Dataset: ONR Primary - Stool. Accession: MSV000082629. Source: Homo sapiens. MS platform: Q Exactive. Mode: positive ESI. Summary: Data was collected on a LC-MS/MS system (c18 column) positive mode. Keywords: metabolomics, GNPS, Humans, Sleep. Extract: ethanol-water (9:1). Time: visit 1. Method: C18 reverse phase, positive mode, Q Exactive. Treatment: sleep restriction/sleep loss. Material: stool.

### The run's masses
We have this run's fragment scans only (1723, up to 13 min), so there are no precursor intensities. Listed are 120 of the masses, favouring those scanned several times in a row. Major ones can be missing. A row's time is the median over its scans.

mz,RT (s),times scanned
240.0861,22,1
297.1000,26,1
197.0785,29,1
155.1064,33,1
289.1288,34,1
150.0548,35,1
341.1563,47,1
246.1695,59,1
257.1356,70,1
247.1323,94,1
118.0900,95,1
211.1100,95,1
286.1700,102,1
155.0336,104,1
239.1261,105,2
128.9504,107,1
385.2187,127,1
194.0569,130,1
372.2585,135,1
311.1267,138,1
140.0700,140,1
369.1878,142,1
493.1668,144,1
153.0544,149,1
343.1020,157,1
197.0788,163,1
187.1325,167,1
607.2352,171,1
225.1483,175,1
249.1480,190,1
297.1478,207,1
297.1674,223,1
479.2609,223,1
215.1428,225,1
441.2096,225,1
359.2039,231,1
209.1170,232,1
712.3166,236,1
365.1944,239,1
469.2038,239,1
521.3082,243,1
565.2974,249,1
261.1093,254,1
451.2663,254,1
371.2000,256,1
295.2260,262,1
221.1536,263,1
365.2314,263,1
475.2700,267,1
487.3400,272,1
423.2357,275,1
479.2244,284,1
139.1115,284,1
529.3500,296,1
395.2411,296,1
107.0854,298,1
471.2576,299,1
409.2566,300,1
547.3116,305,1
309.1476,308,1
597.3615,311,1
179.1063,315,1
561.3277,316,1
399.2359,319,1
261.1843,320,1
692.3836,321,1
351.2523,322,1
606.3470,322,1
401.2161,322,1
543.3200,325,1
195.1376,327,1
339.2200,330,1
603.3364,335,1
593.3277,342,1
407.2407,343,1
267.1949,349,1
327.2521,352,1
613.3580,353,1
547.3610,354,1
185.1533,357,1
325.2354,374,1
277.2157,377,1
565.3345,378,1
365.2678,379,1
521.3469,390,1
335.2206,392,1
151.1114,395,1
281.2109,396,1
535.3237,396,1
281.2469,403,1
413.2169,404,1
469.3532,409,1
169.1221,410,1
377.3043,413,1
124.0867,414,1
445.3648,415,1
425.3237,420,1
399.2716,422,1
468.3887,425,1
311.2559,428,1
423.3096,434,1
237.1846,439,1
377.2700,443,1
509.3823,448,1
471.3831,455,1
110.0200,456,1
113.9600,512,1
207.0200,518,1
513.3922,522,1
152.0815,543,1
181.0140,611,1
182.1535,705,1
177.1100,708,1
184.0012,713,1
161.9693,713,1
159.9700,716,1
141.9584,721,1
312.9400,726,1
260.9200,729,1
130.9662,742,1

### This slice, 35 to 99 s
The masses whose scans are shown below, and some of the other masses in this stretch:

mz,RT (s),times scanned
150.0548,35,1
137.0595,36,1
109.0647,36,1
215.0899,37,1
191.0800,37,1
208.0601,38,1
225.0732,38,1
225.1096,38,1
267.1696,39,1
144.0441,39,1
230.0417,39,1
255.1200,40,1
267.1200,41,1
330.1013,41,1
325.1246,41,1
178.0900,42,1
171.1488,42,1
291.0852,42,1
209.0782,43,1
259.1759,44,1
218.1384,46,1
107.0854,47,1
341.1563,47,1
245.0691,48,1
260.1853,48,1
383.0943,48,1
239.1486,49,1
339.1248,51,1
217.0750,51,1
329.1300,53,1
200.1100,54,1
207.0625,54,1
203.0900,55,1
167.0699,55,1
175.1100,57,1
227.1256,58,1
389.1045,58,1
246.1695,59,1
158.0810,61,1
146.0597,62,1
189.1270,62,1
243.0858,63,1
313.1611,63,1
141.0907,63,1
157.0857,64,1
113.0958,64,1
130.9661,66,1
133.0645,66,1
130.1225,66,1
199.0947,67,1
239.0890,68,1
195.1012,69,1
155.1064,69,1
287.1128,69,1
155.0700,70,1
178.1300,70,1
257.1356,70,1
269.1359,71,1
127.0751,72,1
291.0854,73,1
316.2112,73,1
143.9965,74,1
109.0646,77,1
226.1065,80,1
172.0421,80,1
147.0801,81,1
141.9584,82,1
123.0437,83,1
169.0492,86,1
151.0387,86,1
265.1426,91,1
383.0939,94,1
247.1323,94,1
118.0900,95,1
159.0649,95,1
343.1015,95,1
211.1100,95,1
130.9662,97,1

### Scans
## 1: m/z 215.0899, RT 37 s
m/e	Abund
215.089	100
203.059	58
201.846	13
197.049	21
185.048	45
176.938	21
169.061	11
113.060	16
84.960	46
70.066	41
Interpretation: Low-mass fragments fit 169.061 C7H9N2O3+, 113.060 C6H9O2+, 70.066 C4H8N+. Commonly read as 70.066 (proline immonium), though other structures fit.

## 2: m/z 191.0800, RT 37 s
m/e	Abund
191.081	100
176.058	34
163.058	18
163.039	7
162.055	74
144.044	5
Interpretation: C10H11N2O2+; most likely C10H10N2O2 as [M+H]+. No structure assigned.
Annotated peaks:
144.044: C9H6NO+ loss of CH5NO
162.055: C9H8NO2+ loss of CH3N
176.058: C9H8N2O2+•
191.081: C10H11N2O2+ (precursor)

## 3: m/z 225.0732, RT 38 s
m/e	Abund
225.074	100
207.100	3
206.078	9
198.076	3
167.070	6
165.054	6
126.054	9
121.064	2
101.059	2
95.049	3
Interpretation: Tentative composition C9H14NaO5+. Another ion of the same compound would help confirm this.

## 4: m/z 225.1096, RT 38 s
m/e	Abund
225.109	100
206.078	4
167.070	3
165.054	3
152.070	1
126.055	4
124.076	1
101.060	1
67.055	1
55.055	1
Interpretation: Low-mass fragments fit 152.070 C8H10NO2+, 101.060 C5H9O2+, 67.055 C5H7+, 55.055 C4H7+.

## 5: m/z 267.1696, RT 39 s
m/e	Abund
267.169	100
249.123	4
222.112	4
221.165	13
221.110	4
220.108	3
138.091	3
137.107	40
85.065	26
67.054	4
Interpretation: Ion formula C14H23N2O3+; adduct and structure open.
Annotated peaks:
67.054: C5H7+
85.065: C5H9O+
137.107: C8H13N2+
138.091: C8H12NO+
221.165: C13H21N2O+ loss of CH2O2
222.112: C12H16NO3+ loss of C2H7N
267.169: C14H23N2O3+ (precursor)

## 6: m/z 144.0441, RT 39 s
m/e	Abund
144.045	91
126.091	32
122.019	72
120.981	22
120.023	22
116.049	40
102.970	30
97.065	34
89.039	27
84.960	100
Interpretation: Tentative composition C9H6NO+. Much of the strong signal is not assigned to this ion.

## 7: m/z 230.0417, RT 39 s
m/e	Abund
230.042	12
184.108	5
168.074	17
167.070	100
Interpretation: Ion formula C10H9NNaO4+; adduct and structure open. Another ion of the same compound would help confirm this. Much of the strong signal is not assigned to this ion.

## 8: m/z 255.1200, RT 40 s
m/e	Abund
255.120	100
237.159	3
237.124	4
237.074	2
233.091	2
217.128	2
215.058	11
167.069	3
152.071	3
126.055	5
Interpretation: Unknown.

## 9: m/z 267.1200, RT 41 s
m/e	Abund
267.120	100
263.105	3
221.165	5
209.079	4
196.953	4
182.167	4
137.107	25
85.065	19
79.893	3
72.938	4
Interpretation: Low-mass fragments fit 137.107 C8H13N2+, 85.065 C5H9O+.

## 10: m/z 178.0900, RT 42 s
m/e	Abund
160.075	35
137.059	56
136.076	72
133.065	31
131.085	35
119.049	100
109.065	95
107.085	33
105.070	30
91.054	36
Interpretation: Not annotated.

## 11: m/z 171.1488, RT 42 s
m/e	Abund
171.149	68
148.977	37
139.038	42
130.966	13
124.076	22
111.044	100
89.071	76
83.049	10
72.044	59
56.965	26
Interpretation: Ion formula C9H19N2O+; adduct and structure open.

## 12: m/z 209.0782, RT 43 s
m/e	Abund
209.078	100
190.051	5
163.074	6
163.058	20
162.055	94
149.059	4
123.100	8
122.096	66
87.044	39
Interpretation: Ion formula C9H14NaO4+; adduct and structure open. Another ion of the same compound would help confirm this.

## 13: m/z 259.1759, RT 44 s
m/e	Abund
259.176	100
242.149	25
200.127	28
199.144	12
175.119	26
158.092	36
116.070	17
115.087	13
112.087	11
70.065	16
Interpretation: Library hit: Arg-C5:0; C11H22N4O3; [M+H]+; CCCCC(=O)NC(CCCNC(=N)N)C(=O)O.
Annotated peaks:
70.065: C4H8N+
112.087: C5H10N3+
115.087: C5H11N2O+
116.070: C5H10NO2+
158.092: C6H12N3O2+ from *C(CCCNC(=N)N)C(=O)O
175.119: C6H15N4O2+ from *NC(CCCNC(=N)N)C(=O)O
199.144: C10H19N2O2+ loss of CH4N2O
200.127: C10H18NO3+ from *CCCC(NC(=O)CCCC)C(=O)O
242.149: C11H20N3O3+ loss of NH3
259.176: C11H23N4O3+ (precursor)

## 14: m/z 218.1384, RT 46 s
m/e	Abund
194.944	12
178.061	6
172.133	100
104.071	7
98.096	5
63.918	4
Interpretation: Ion formula C10H20NO4+; adduct and structure open. Likely class: Carboxylic acids and derivatives.
Annotated peaks:
98.096: C6H12N+
104.071: C4H10NO2+
172.133: C9H18NO2+ loss of CH2O2

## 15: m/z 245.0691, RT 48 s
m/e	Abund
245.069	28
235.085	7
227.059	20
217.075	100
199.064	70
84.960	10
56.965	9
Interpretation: Reads as metal adduct ion.

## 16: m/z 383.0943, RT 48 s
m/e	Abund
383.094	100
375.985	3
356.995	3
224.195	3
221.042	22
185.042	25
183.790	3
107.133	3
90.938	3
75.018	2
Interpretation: C15H20NaO10+; most likely C15H20O10 as [M+Na]+. No structure assigned.
Possible structures for C15H20O10 [M+Na]+ (probability):
13% COc1cc(C(=O)OC2C(O)C(O)C(O)C(O)C2O)cc(OC)c1O
7% Benzoic acid + 1O, 2MeO, O-Hex, COc1cc(C(=O)OC2OC(CO)C(O)C(O)C2O)cc(OC)c1O
6% Glucosyringic acid, COc1cc(C(=O)O)cc(OC)c1OC1OC(CO)C(O)C(O)C1O
5% COc1cc(C(=O)OC2OC(CO)C(O)C(O)C2O)cc(O)c1OC
69% other
Annotated peaks:
185.042: C6H10NaO5+
221.042: C9H10NaO5+
383.094: C15H20NaO10+ (precursor)

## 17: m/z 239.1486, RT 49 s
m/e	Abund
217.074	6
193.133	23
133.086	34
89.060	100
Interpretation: [M+H]+ of C10H22O6, probably pentaethylene glycol, OCCOCCOCCOCCOCCO. Likely class: Organooxygen compounds.
Possible structures for C10H22O6 [M+H]+ (probability):
87% pentaethylene glycol, OCCOCCOCCOCCOCCO
13% other
Annotated peaks:
89.060: C4H9O2+ from *CCOCCO
133.086: C6H13O3+ from *CCOCCOCCO

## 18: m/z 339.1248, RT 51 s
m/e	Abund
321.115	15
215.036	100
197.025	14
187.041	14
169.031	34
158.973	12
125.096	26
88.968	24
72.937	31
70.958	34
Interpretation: Likely iron adduct ion: FeC16H27O4+.

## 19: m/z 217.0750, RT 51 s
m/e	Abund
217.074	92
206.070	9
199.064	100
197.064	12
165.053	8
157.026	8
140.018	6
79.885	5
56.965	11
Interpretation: Precursor loses H2O to 199.064. Formula candidates: C7H13N4O2S+, score 0.15.

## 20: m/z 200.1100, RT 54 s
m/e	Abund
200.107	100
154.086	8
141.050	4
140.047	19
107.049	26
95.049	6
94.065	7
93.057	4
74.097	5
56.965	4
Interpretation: Low-mass fragments fit 95.049 C6H7O+, 94.065 C6H8N+, 74.097 C4H12N+.

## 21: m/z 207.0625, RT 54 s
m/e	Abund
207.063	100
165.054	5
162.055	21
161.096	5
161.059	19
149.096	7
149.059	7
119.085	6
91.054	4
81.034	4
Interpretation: Tentative composition C9H12NaO4+. Another ion of the same compound would help confirm this.

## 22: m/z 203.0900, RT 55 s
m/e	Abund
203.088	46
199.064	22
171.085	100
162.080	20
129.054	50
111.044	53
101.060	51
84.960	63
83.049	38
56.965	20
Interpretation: Low-mass fragments fit 129.054 C6H9O3+, 111.044 C6H7O2+, 101.060 C5H9O2+, 83.049 C5H7O+.

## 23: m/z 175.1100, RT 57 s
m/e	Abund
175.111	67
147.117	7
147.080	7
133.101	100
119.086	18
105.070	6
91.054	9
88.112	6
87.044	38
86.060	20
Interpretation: Low-mass fragments fit 147.117 C11H15+, 133.101 C10H13+, 119.086 C9H11+, 91.054 C7H7+.

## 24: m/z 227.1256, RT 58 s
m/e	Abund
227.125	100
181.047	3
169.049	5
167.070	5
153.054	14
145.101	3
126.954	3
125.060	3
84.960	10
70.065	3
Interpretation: Low-mass fragments fit 169.049 C8H9O4+, 167.070 C9H11O3+, 153.054 C8H9O3+, 70.065 C4H8N+. Commonly read as 70.065 (proline immonium), though other structures fit.

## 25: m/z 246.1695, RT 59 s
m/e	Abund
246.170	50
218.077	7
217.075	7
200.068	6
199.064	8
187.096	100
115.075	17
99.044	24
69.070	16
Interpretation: C12H24NO4+; most likely C12H24NO4 as [M]+. No structure assigned. Likely class: Organonitrogen compounds.
Annotated peaks:
69.070: C5H9+
99.044: C5H7O2+
115.075: C6H11O2+
187.096: C9H15O4+ loss of C3H9N
246.170: C12H24NO4+ (precursor)

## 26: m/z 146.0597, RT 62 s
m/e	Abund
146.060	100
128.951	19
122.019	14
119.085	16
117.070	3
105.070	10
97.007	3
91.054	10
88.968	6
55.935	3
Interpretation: Ion formula C9H8NO+; adduct and structure open.

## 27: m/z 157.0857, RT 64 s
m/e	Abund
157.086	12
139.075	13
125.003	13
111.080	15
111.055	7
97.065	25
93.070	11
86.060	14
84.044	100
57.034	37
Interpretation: Tentative composition C8H13O3+.

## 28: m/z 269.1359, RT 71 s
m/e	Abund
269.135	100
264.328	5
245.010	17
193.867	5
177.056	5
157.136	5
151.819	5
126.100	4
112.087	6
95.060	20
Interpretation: Low-mass fragments fit 112.087 C5H10N3+, 95.060 C5H7N2+.

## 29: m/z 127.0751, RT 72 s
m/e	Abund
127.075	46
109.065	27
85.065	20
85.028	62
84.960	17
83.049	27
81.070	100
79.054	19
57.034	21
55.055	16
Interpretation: C7H11O2+; most likely C7H10O2 as [M+H]+. No structure assigned.
Possible structures for C7H10O2 [M+H]+ (probability):
4% 2-oxohept-3-enal, CCCC=CC(=O)C=O
4% 5-propylfuran-3-one, CCCC1=CC(=O)CO1
4% 2-propylbut-2-enedial, CCCC(C=O)=CC=O
4% 4-oxohept-2-enal, CCCC(=O)C=CC=O
84% other
Annotated peaks:
55.055: C4H7+ loss of C3H4O2
57.034: C3H5O+ loss of C4H6O
79.054: C6H7+ loss of CH4O2
81.070: C6H9+ loss of CH2O2
83.049: C5H7O+ loss of C2H4O
85.028: C4H5O2+ loss of C3H6
85.065: C5H9O+ loss of C2H2O
109.065: C7H9O+ loss of H2O
127.075: C7H11O2+ (precursor)

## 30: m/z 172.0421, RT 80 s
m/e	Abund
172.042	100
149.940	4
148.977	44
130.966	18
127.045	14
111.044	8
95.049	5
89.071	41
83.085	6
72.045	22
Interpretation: Low-mass fragments fit 111.044 C6H7O2+, 95.049 C6H7O+, 72.045 C3H6NO+.

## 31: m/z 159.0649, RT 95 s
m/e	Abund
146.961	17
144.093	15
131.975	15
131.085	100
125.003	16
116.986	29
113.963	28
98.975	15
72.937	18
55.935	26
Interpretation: Tentative composition C7H11O4+. The call may need more than this one scan.

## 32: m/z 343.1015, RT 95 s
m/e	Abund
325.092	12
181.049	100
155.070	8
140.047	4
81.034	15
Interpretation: [M+H-H2O]+ of C15H20O10; a weak lead is COc1cc(C(=O)OCC2OC(O)C(O)C(O)C2O)cc(OC)c1O or something close to it. Likely class: Tannins.
Annotated peaks:
81.034: C5H5O+
155.070: C8H11O3+
181.049: C9H9O4+
325.092: C15H17O8+ loss of H2O

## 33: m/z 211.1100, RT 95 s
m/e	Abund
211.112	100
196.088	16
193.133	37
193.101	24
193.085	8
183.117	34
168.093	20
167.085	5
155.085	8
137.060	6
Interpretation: C15H15O+; most likely C15H14O as [M+H]+. No structure assigned.
Annotated peaks:
155.085: C12H11+ loss of C3H4O
167.085: C13H11+ loss of C2H4O
168.093: C13H12+•
183.117: C14H15+ loss of CO
193.101: C15H13+ loss of H2O
196.088: C14H12O+•
211.112: C15H15O+ (precursor)

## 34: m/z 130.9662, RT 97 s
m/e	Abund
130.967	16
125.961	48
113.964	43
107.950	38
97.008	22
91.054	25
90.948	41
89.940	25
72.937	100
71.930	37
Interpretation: Reads as inorganic or metal-containing ion.

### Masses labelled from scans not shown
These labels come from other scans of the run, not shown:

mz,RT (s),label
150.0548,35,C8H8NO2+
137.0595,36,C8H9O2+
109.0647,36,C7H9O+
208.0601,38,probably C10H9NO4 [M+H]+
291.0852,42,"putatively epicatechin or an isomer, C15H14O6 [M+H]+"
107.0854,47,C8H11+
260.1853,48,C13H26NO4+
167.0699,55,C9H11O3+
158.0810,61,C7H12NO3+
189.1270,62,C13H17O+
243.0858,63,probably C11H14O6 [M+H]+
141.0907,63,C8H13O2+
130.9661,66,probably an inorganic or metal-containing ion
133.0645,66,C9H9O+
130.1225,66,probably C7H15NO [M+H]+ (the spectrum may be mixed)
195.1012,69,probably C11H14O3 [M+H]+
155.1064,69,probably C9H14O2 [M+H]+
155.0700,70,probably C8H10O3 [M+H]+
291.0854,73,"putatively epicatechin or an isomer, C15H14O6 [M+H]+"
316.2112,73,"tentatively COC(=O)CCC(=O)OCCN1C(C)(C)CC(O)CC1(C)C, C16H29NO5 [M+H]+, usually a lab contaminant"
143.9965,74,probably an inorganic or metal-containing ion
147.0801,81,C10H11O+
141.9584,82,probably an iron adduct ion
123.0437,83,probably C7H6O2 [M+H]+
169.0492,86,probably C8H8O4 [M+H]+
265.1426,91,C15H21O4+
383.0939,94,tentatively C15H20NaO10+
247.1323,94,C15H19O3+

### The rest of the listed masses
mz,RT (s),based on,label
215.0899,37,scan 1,unknown
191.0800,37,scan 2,probably C10H10N2O2 [M+H]+
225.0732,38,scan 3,tentatively C9H14NaO5+
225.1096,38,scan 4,unknown
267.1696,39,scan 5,C14H23N2O3+
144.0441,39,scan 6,tentatively C9H6NO+ (the spectrum may be mixed)
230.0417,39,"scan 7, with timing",probably [M+Na]+ of the molecule that gives 208.0601 (C10H9NO4)
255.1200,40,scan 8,unknown
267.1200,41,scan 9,unknown
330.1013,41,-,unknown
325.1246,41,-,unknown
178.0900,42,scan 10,unknown
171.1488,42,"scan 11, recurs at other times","probably C9H19N2O+ (perhaps background, or a peak's tail)"
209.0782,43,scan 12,probably C9H14NaO4+
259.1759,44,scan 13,"putatively Arg-C5:0, C11H22N4O3 [M+H]+"
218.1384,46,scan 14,C10H20NO4+
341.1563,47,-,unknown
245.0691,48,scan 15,probably a metal adduct ion
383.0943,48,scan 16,probably C15H20O10 [M+Na]+
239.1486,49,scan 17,"likely pentaethylene glycol, C10H22O6 [M+H]+, usually a lab contaminant"
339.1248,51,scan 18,probably an iron adduct ion
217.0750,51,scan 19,unknown
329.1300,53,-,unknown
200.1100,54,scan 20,unknown
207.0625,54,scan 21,tentatively C9H12NaO4+
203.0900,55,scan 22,unknown
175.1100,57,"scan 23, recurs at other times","unknown (perhaps background, or a peak's tail)"
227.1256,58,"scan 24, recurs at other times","unknown (perhaps background, or a peak's tail)"
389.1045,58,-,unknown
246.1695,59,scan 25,probably C12H24NO4 [M]+
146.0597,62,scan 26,probably C9H8NO+
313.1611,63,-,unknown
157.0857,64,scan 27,tentatively C8H13O3+
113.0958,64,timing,probably [M+H-NH3]+ of the molecule that gives 130.1225 (C7H15NO)
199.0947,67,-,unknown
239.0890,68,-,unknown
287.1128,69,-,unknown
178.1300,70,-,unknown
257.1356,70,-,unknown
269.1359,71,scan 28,unknown
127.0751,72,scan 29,probably C7H10O2 [M+H]+
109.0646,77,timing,probably [M+H-H2O]+ of the molecule that gives 127.0751 (C7H10O2)
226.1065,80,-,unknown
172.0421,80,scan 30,unknown
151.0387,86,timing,probably [M+H-H2O]+ of the molecule that gives 169.0492 (C8H8O4)
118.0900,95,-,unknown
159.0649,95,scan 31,tentatively C7H11O4+
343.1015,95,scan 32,"tentatively COc1cc(C(=O)OCC2OC(O)C(O)C(O)C2O)cc(OC)c1O or an isomer, C15H20O10 [M+H-H2O]+"
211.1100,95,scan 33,probably C15H14O [M+H]+
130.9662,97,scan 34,probably an inorganic or metal-containing ion

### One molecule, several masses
- At 38 s, 2 masses probably come from one molecule, C10H9NO4: 208.0601 [M+H]+ and 230.0417 [M+Na]+.
- At 66 s, 2 masses probably come from one molecule, C7H15NO: 130.1225 [M+H]+ and 113.0958 [M+H-NH3]+.
- At 72 s, 2 masses probably come from one molecule, C7H10O2: 127.0751 [M+H]+ and 109.0646 [M+H-H2O]+.
- At 86 s, 2 masses probably come from one molecule, C8H8O4: 169.0492 [M+H]+ and 151.0387 [M+H-H2O]+.